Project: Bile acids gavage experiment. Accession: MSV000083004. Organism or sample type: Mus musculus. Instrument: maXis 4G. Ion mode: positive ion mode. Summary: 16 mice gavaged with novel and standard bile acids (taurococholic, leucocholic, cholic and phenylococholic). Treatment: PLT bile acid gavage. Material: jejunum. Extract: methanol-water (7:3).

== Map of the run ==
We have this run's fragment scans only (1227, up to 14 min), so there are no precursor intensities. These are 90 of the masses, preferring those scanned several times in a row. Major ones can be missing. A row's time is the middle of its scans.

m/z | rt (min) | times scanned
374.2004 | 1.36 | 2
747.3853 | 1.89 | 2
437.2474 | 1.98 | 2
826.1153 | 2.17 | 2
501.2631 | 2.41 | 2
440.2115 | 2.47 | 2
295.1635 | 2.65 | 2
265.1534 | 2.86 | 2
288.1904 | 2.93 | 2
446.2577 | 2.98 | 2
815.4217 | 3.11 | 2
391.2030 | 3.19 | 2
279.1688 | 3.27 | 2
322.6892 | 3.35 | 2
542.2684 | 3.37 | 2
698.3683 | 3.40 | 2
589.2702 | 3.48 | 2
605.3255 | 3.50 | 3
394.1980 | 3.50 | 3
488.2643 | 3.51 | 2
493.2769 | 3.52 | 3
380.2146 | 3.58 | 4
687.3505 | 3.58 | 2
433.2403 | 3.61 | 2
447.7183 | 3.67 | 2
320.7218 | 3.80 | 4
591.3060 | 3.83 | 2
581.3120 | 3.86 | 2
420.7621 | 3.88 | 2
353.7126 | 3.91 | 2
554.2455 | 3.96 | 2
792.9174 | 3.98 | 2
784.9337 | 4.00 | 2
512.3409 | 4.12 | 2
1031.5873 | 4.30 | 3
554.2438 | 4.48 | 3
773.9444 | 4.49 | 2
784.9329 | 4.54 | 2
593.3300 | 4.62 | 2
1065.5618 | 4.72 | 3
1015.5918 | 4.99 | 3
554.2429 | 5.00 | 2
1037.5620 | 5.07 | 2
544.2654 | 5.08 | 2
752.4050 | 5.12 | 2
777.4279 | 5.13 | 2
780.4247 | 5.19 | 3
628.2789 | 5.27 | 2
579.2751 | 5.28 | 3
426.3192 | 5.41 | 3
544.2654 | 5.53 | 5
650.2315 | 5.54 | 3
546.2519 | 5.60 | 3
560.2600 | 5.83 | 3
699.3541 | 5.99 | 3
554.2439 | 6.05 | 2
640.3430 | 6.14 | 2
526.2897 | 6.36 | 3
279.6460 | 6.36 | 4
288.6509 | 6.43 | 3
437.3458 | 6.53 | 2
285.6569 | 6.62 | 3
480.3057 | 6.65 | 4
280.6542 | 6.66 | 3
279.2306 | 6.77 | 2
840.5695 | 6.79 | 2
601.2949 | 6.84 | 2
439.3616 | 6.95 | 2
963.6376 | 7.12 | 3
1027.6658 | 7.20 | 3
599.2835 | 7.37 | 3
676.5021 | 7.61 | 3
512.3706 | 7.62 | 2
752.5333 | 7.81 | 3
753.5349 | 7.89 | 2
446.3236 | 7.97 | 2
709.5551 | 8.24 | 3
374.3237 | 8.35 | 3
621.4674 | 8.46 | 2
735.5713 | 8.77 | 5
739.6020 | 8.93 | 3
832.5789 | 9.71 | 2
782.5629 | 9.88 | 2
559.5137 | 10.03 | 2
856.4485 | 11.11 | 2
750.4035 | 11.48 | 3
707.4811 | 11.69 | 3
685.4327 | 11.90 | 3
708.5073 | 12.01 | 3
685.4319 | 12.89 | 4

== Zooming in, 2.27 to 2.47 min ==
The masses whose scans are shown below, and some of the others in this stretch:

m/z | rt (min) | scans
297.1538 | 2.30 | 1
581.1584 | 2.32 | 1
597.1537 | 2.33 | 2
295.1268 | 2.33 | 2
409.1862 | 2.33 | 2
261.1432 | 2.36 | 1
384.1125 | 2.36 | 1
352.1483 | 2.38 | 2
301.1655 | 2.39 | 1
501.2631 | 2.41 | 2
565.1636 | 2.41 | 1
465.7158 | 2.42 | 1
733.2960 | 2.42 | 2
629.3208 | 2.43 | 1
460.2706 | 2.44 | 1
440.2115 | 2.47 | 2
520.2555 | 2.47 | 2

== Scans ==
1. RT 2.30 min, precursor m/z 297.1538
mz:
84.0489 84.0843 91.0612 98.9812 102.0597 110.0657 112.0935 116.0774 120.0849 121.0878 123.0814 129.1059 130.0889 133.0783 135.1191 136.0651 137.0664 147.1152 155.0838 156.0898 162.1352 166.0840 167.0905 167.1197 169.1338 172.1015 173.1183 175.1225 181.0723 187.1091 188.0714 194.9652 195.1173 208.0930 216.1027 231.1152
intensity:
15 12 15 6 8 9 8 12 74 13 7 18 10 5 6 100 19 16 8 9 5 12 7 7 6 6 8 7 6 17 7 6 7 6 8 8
Low-mass fragments fit 173.1183 C9H17O3+, 123.0814 C8H11O+.

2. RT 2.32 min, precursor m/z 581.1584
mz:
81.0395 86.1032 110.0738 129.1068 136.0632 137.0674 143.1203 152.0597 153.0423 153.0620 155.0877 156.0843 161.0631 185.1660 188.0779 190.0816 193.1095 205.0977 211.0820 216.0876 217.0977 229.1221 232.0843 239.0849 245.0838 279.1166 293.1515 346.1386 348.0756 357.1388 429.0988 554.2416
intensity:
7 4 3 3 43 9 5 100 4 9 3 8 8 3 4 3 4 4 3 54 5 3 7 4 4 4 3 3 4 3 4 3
Ion formula probably C20H26N10O9P+. Confidence 0.66.
Structure candidates for C20H25N10O9P [M+H]+, most likely first:
Nc1nc2c(ncn2C2CC(O)C(COP(=O)(O)OC3CC(n4cnc5c(N)ncnc54)OC3CO)O2)c(=O)[nH]1: 23%
Nc1ncc2ncn(C3CC(OP(=O)(O)OCC4OC(n5cnc6c(=O)[nH]c(N)nc65)CC4O)C(CO)O3)c2n1: 11%
Nc1nc2c(ncn2C2CC(OP(=O)(O)OCC3OC(n4cnc5c(N)ncnc54)CC3O)C(CO)O2)c(=O)[nH]1: 9%
Nc1nc2c(ncn2C2OC(COP(=O)(O)OC3CC(n4cnc5c(N)ncnc54)OC3CO)CC2O)c(=O)[nH]1: 6%
Nc1nc2c(ncn2C2OC(CO)CC2OP(=O)(O)OCC2OC(n3cnc4c(N)ncnc43)CC2O)c(=O)[nH]1: 5%
something else: 46%
Peak assignments:
188.0779 C5H10N5O3+
153.0423 C3H10N2O3P+

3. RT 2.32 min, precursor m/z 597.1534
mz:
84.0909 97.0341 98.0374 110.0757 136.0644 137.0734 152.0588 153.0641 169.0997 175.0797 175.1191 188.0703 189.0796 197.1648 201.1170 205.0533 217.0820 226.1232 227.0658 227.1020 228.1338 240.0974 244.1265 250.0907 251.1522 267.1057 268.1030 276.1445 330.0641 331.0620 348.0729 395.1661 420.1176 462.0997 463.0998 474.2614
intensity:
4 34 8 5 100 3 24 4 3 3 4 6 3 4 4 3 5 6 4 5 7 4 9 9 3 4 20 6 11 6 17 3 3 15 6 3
Tentatively Nc1ncnc2c1ncn2C1OC(COP(=O)(O)OC2C(CO)OC(n3cnc4c(N)ncnc43)C2O)C(O)C1O or a related isomer (C20H25N10O10P, [M+H]+). Confidence 0.50. Likely class: Purine nucleotides.
Structure candidates for C20H25N10O10P [M+H]+, most likely first:
Nc1ncnc2c1ncn2C1OC(COP(=O)(O)OC2C(CO)OC(n3cnc4c(N)ncnc43)C2O)C(O)C1O: 34%
Nc1ncnc2c1ncn2C1OC(COP(=O)(O)OC2C(O)C(CO)OC2n2cnc3c(N)ncnc32)C(O)C1O: 8%
Nc1ncnc2c1ncn2C1OC(COP(=O)(O)OCC2OC(n3cnc4c(N)ncnc43)C(O)C2O)C(O)C1O: 5%
Nc1ncnc2c1ncn2C1OC(CO)C(OP(=O)(O)OC2C(CO)OC(n3cnc4c(N)ncnc43)C2O)C1O: 5%
something else: 48%

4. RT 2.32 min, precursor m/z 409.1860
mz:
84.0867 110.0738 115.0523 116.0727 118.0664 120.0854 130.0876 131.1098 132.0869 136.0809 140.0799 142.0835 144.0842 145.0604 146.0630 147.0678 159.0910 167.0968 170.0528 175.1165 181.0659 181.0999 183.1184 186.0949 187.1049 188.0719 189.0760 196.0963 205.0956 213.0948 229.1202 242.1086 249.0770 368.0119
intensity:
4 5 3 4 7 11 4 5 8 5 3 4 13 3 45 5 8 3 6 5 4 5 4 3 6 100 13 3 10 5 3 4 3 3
Likely formula C22H24N4O4 ([M+H]+, ion C22H25N4O4+). Confidence 0.78.
Peak assignments:
188.0719 C11H10NO2+
183.1184 C14H15+
181.0659 C13H9O+
118.0664 C8H8N+

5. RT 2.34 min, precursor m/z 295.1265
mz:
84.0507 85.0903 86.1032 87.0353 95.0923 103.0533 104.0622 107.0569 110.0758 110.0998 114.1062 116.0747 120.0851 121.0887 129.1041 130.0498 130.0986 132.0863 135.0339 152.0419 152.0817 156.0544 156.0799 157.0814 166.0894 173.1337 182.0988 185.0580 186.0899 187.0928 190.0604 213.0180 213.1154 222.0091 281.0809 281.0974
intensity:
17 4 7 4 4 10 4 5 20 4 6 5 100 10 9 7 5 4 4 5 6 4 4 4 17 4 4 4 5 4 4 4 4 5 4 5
Ion formula C14H19N2O5+; adduct and structure open. Some main peaks are unassigned, so the spectrum may be mixed.

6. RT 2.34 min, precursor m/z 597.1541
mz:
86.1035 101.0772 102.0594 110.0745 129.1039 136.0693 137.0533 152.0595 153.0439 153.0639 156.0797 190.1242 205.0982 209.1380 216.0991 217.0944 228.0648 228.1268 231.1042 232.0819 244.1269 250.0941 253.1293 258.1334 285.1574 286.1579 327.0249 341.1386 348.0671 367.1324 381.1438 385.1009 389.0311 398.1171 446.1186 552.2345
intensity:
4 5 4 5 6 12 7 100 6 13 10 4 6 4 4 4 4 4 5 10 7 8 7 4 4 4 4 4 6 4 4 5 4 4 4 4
Ion formula probably C20H26N10O10P+. Confidence 0.59.
Structure candidates for C20H25N10O10P [M+H]+, most likely first:
Nc1nc2c(ncn2C2CC(O)C(COP(=O)(O)OC3CC(n4cnc5c(=O)[nH]c(N)nc54)OC3CO)O2)c(=O)[nH]1: 19%
Nc1nc2c(ncn2C2CC(OP(=O)(O)C(O)C3OC(n4cnc5c(=O)[nH]c(N)nc54)CC3O)C(CO)O2)c(=O)[nH]1: 4%
Nc1nc2c(ncn2C2CC(C(OP(=O)(O)O)C3OC(n4cnc5c(=O)[nH]c(N)nc54)CC3O)C(CO)O2)c(=O)[nH]1: 3%
something else: 74%
Peak assignments:
156.0797 C4H15NO3P+

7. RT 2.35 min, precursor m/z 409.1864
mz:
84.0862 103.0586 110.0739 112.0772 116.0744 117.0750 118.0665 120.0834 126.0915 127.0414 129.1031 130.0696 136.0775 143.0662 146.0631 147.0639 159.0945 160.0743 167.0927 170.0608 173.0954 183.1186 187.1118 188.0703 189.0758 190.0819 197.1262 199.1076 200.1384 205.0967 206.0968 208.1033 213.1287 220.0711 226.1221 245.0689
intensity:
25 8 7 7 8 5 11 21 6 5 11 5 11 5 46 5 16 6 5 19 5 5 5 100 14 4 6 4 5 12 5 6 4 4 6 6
Ion formula probably C22H25N4O4+.

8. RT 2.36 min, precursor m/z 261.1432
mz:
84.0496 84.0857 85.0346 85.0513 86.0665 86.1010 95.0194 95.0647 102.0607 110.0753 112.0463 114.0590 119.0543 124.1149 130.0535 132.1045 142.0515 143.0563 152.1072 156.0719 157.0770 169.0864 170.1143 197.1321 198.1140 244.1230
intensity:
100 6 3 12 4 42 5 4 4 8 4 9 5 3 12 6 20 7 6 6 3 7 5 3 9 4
Ion formula probably C11H21N2O5+. Some main peaks are unassigned, so the spectrum may be mixed.

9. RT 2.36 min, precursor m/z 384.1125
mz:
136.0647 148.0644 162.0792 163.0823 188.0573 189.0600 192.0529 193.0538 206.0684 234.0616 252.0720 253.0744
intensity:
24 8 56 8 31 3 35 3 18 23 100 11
C14H17N5O8, seen as [M+H]+. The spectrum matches S-N6-succinyladenosine, O=C(O)CC(Nc1ncnc2c1ncn2C1OC(CO)C(O)C1O)C(=O)O (MSI level 2). A positional isomer or stereoisomer could give the same spectrum.
Peak assignments:
206.0684 C8H8N5O2+
192.0529 C7H6N5O2+
188.0573 C8H6N5O+
162.0792 C9H10N2O+•

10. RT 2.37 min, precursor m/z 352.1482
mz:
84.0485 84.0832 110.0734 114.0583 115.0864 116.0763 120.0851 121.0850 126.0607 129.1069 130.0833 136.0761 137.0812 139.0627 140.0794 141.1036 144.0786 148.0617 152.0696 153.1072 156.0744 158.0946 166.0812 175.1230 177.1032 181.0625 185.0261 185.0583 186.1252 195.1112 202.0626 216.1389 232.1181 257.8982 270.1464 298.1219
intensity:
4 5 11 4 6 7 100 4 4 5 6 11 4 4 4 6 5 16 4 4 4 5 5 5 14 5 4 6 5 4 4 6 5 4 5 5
Ion formula probably C16H22N3O6+. Some main peaks are unassigned, so the spectrum may be mixed.

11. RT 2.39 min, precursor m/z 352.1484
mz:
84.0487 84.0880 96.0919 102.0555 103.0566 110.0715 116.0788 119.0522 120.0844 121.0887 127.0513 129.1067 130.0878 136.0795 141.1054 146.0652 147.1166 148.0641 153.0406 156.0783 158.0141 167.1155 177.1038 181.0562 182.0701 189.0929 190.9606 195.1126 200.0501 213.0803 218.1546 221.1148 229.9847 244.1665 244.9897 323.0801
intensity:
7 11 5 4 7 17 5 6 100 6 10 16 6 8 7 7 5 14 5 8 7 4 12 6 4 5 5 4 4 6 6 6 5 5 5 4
Ion formula probably C16H22N3O6+. Some main peaks are unassigned, so the spectrum may be mixed.

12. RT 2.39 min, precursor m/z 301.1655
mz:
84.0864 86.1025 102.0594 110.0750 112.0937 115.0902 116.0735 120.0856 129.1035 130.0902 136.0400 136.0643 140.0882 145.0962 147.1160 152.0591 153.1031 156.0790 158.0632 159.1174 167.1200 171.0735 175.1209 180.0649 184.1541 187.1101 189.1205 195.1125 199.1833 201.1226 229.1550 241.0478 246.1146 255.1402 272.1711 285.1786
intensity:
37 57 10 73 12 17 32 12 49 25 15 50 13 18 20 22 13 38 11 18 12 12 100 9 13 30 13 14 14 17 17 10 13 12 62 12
Low-mass fragments fit 153.1031 C8H13N2O+, 129.1035 C6H13N2O+.

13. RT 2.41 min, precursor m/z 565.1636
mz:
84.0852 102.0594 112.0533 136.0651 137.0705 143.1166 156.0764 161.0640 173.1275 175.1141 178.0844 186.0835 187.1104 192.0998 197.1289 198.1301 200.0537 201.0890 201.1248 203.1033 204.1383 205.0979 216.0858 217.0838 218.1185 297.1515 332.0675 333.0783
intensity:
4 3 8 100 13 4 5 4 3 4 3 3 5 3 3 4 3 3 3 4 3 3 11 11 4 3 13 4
Ion formula probably C20H26N10O8P+. Confidence 0.64. Likely class: Purine nucleotides.
Structure candidates for C20H25N10O8P [M+H]+, most likely first:
dApdA, Nc1ncnc2c1ncn2C1CC(O)C(COP(=O)(O)OC2CC(n3cnc4c(N)ncnc43)OC2CO)O1: 23%
Cc1cn(C2CC(N=[N+]=[N-])C(COP(=O)(O)OCC3CCC(n4cnc5c(N)ncnc54)O3)O2)c(=O)[nH]c1=O: 8%
Nc1ncnc2c1ncn2C1CC(O)C(COP(=O)(O)OCC2OC(n3cnc4c(N)ncnc43)CC2O)O1: 3%
something else: 66%
Peak assignments:
156.0764 C6H10N3O2+

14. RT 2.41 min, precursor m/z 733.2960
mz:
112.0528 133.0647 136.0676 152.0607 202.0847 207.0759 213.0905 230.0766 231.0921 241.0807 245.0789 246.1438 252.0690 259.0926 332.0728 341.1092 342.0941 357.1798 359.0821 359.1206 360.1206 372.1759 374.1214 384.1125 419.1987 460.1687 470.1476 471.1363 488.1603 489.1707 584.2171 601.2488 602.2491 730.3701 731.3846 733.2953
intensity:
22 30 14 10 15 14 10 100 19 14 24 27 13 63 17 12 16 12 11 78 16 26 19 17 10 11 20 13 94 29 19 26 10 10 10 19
Ion formula probably C28H45N8O15+. Confidence 0.52.
Peak assignments:
733.2953 precursor
601.2488 C24H37N6O12+
584.2171 C19H34N7O14+
470.1476 C13H24N7O12+
259.0926 C10H15N2O6+
231.0921 C16H11N2+
202.0847 C8H8N7+
133.0647 C9H9O+

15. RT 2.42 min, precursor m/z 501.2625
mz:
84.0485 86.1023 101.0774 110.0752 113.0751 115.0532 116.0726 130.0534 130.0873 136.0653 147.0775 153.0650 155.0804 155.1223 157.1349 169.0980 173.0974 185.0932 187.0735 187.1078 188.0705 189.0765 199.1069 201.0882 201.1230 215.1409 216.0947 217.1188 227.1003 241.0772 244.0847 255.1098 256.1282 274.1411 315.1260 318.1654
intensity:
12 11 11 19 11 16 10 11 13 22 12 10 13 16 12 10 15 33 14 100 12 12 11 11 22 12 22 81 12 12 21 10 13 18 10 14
Low-mass fragments fit 157.1349 C8H17N2O+, 130.0873 C6H12NO2+.

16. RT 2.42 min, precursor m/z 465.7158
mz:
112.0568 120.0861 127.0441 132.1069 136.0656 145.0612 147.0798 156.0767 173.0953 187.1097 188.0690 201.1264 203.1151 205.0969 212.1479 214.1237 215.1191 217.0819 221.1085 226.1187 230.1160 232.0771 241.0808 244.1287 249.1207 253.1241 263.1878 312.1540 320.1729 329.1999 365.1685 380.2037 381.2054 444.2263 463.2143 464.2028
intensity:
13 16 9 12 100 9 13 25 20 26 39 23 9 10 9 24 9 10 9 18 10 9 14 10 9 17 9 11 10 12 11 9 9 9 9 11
Low-mass fragments fit 156.0767 C6H10N3O2+, 145.0612 C5H9N2O3+.

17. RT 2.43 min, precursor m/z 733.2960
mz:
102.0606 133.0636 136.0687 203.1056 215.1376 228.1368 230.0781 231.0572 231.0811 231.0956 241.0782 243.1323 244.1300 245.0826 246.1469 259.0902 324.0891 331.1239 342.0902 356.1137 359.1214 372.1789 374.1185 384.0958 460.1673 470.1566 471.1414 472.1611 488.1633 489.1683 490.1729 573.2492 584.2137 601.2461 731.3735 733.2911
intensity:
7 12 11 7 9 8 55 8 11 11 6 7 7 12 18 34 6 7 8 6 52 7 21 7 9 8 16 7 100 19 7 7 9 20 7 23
Ion formula probably C28H45N8O15+. Confidence 0.52.
Peak assignments:
470.1566 C11H28N5O15+
241.0782 C5H13N4O7+
133.0636 C7H7N3+•

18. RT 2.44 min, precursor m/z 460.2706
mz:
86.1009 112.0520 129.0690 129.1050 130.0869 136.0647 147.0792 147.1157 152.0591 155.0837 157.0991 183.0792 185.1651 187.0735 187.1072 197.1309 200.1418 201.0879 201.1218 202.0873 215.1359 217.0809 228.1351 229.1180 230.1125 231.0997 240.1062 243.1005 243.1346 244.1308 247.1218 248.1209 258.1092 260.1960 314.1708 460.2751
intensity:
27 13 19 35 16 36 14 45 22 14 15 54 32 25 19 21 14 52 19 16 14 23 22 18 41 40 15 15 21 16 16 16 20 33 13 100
Low-mass fragments fit 130.0869 C6H12NO2+.

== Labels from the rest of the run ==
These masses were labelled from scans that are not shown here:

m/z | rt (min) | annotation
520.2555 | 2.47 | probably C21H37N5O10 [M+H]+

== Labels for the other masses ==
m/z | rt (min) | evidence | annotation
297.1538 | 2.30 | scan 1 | no label
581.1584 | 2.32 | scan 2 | tentatively C20H26N10O9P+
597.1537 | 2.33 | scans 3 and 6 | tentatively Nc1ncnc2c1ncn2C1OC(COP(=O)(O)OC2C(CO)OC(n3cnc4c(N)ncnc43)C2O)C(O)C1O or an isomer, C20H25N10O10P [M+H]+
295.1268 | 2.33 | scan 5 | probably C14H19N2O5+ (the spectrum may be mixed)
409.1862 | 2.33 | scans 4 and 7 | probably C22H24N4O4 [M+H]+
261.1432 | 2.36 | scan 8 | tentatively C11H21N2O5+ (the spectrum may be mixed)
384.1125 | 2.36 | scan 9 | putatively S-N6-succinyladenosine, C14H17N5O8 [M+H]+
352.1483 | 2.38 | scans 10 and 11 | tentatively C16H22N3O6+ (the spectrum may be mixed)
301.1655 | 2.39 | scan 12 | no label
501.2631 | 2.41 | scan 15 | no label
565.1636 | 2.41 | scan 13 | tentatively C20H26N10O8P+
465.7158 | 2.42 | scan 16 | no label
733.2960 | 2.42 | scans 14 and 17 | tentatively C28H45N8O15+
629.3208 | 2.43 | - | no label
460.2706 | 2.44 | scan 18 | no label
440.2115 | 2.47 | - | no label